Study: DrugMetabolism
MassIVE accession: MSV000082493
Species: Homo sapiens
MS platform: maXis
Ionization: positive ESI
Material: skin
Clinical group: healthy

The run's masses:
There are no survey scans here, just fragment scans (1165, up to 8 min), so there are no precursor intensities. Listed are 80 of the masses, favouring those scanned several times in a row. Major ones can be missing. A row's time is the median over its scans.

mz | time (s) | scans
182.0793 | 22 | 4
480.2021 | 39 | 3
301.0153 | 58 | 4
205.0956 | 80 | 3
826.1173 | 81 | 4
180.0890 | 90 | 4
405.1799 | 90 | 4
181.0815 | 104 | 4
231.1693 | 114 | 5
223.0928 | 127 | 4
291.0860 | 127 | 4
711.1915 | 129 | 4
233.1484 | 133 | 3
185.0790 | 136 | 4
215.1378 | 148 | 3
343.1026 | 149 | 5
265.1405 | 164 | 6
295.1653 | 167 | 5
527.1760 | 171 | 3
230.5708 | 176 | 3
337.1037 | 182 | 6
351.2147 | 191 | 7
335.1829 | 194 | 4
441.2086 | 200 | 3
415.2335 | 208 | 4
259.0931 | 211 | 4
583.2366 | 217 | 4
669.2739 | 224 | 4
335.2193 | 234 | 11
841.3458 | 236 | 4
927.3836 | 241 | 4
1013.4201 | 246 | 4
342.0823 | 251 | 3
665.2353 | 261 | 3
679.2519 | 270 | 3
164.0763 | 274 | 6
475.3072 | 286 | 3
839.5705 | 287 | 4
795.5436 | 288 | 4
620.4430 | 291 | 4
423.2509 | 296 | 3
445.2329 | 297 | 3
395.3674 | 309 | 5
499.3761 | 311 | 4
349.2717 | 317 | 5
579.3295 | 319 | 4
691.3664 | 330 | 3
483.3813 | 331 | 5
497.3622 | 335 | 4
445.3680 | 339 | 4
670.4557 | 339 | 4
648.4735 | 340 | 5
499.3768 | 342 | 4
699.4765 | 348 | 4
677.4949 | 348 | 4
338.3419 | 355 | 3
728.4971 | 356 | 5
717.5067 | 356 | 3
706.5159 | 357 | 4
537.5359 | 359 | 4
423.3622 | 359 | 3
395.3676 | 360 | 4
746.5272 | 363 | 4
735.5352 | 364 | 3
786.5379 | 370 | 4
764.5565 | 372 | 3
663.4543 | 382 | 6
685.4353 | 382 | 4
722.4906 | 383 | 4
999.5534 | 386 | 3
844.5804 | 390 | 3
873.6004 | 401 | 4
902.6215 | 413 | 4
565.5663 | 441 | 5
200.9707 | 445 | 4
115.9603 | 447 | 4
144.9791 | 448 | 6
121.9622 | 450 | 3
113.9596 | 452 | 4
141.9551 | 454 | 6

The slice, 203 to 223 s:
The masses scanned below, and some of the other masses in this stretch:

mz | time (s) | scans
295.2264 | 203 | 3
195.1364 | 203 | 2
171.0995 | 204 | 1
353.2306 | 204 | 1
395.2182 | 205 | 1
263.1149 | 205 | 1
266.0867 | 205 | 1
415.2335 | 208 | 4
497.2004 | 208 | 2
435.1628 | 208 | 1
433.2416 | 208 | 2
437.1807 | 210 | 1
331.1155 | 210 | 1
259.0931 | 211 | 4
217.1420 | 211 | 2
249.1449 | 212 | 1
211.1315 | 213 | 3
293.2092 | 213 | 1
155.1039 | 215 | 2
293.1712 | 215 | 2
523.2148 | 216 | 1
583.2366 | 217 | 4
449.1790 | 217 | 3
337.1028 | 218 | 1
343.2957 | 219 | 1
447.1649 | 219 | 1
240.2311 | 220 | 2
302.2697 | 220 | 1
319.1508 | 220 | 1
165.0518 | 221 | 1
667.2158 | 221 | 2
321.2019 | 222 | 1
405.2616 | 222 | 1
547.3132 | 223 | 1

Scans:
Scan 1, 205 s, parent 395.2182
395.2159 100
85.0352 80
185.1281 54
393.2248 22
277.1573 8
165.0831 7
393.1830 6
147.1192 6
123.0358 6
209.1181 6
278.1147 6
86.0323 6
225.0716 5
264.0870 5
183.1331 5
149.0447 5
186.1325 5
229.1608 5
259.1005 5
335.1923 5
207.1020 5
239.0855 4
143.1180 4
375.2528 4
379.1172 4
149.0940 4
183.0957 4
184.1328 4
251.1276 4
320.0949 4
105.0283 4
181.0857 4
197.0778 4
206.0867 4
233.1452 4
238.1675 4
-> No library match. No confident formula.

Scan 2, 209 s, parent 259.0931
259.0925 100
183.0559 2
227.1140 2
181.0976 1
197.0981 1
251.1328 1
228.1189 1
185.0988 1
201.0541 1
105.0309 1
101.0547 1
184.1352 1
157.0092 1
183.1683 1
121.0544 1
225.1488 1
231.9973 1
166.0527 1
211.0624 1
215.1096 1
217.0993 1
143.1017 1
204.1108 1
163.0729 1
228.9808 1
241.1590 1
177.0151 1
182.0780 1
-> Best ion formula, uncertain: C13H16NaO4+. A better scan would help confirm this.

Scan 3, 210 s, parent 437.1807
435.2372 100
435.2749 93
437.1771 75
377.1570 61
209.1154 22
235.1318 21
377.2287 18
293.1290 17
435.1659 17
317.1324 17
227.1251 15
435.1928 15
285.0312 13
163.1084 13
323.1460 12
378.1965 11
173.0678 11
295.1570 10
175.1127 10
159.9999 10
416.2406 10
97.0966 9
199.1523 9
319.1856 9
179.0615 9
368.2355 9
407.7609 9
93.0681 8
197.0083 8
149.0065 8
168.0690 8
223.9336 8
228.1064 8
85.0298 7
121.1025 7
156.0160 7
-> Best ion formula, uncertain: C20H30NaO9+. A better scan would help confirm this.

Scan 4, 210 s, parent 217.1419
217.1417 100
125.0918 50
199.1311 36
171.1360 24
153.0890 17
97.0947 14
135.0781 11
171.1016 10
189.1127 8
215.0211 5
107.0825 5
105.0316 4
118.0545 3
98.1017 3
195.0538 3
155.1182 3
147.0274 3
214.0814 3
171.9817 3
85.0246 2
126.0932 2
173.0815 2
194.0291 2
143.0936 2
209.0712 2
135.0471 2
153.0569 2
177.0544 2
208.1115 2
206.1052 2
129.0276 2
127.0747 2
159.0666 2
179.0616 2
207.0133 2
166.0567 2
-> Ion C11H21O4+, likely [M+H]+ of C11H20O4; structure open. A better scan would help confirm this. Estimated probability 0.83.
Ranked candidates for C11H20O4 [M+H]+: 0.27 azelaic acid monoethyl ester, CCOC(=O)CCCCCCCC(=O)O; 0.73 not listed

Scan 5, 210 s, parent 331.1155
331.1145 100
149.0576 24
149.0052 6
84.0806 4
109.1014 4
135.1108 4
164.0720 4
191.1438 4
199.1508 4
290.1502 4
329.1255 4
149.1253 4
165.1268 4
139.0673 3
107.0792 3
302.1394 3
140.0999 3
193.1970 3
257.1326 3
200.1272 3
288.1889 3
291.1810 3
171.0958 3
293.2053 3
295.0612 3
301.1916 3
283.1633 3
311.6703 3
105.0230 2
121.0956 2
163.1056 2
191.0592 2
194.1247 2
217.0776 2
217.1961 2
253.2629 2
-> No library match. No confident formula. By mass alone: 163.1056 C6H15N2O3+, 135.1108 C5H15N2O2+, 121.0956 C4H13N2O2+, 109.1014 C8H13+, 84.0806 C5H10N+. Possible markers: 84.0806 (lysine or pipecolate immonium).

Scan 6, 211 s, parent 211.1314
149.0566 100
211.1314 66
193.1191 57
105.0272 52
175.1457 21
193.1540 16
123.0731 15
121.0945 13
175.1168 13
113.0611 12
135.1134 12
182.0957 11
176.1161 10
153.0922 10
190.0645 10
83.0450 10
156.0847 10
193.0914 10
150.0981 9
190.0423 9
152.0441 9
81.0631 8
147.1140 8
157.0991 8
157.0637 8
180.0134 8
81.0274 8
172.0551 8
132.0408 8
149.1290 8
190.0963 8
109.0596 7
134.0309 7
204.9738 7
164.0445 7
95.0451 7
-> Composition C12H19O3+; not identified further. A better scan would help confirm this. Much of the strong signal is not assigned to this ion.

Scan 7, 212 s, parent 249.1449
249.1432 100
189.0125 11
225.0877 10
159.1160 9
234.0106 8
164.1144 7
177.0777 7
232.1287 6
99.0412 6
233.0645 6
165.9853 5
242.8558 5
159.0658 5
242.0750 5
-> Best ion formula, uncertain: C13H22NaO3+. This ion alone may not settle the call.

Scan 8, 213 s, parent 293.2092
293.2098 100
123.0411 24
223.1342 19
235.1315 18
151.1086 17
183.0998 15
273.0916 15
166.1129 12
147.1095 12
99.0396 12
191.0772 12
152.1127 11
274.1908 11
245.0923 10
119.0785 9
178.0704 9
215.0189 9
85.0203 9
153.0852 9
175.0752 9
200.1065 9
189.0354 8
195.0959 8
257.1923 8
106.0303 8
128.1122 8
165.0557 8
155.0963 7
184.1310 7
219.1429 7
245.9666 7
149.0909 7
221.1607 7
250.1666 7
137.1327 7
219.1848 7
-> Best ion formula, uncertain: C18H29O3+. A better scan would help confirm this.

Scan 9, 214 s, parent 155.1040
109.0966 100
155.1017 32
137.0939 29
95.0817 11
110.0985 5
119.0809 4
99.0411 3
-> Best ion formula, uncertain: C7H16NaO2+. Estimated probability 0.70.

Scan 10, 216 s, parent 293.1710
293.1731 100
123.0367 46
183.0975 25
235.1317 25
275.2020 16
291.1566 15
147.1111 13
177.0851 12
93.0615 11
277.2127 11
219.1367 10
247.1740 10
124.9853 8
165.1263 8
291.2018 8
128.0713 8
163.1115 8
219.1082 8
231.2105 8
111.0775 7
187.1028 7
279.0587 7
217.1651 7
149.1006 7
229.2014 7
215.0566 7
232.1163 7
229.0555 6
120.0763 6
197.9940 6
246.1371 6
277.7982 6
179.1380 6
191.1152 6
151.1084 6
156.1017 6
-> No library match. No confident formula. Mass differences fit C6H10O4 to 147.1111. By mass alone: 147.1111 C6H15N2O2+, 128.0713 C6H10NO2+.

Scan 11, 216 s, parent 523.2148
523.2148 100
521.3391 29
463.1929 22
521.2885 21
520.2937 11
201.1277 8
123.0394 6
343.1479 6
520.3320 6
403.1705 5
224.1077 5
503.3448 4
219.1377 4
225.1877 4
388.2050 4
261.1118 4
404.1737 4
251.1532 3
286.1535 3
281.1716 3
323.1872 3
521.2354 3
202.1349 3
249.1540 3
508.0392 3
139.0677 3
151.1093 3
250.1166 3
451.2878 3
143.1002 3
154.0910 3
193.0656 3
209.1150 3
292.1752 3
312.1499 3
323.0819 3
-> Best ion formula, uncertain: C24H36NaO11+. A better scan would help confirm this.

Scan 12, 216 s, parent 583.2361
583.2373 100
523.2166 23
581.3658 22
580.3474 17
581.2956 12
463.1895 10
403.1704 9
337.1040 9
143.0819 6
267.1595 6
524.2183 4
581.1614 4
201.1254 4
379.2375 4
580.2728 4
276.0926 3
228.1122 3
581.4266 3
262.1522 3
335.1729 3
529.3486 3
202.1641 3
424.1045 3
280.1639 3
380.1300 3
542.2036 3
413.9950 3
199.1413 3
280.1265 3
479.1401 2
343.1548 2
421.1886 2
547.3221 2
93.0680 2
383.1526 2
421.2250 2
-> Best ion formula, uncertain: C26H40NaO13+. A better scan would help confirm this.

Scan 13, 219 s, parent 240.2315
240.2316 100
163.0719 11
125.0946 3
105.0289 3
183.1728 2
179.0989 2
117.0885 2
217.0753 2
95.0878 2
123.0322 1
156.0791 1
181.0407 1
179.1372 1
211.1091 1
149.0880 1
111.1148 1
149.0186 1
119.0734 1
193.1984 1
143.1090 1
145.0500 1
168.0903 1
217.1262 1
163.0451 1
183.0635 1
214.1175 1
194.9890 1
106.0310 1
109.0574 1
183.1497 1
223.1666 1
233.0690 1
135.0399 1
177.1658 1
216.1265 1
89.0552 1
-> Best ion formula, uncertain: C15H30NO+. Possibly formed in the source.

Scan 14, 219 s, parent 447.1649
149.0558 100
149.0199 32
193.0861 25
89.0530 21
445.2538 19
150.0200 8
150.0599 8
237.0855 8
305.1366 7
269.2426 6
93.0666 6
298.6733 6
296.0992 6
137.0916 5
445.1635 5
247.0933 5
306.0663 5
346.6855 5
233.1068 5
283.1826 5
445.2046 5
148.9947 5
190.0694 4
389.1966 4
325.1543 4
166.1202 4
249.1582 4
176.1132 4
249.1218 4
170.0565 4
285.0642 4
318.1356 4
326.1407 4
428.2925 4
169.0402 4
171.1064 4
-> Best ion formula, uncertain: C23H27O9+. A better scan would help confirm this. Much of the strong signal is not assigned to this ion.

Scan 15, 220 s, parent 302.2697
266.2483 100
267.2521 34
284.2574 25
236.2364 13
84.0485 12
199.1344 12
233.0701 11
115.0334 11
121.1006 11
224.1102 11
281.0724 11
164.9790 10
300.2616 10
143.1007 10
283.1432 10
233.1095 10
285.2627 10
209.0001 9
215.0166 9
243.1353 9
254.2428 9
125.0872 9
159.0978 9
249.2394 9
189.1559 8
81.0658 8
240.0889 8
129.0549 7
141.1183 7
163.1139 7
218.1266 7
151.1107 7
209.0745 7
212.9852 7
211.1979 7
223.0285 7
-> Best ion formula, uncertain: C17H36NO3+. Estimated probability 0.81.

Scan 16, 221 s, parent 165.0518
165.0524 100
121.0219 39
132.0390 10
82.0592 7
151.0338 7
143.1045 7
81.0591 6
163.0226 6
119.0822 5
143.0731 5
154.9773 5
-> Best ion formula, uncertain: C7H10NaO3+. A better scan would help confirm this.

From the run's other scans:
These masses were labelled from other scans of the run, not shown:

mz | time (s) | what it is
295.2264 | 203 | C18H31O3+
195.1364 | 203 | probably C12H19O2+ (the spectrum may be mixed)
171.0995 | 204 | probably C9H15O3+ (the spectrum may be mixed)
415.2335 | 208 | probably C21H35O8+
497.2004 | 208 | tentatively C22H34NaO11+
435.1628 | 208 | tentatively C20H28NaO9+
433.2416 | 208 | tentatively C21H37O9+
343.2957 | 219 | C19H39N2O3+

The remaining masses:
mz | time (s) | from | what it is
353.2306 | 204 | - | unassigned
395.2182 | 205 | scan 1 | unassigned
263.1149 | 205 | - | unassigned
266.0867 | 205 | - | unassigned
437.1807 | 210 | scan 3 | tentatively C20H30NaO9+
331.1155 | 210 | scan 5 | unassigned
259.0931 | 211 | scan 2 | tentatively C13H16NaO4+
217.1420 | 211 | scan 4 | probably C11H20O4 [M+H]+
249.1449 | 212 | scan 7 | tentatively C13H22NaO3+
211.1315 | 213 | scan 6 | probably C12H19O3+ (the spectrum may be mixed)
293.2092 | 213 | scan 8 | tentatively C18H29O3+
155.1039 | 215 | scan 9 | tentatively C7H16NaO2+
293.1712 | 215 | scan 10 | unassigned
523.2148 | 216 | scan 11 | tentatively C24H36NaO11+
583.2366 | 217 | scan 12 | tentatively C26H40NaO13+
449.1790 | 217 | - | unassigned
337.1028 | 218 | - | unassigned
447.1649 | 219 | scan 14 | tentatively C23H27O9+ (the spectrum may be mixed)
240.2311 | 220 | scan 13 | tentatively C15H30NO+
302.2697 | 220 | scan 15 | tentatively C17H36NO3+
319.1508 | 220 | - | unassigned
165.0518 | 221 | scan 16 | tentatively C7H10NaO3+
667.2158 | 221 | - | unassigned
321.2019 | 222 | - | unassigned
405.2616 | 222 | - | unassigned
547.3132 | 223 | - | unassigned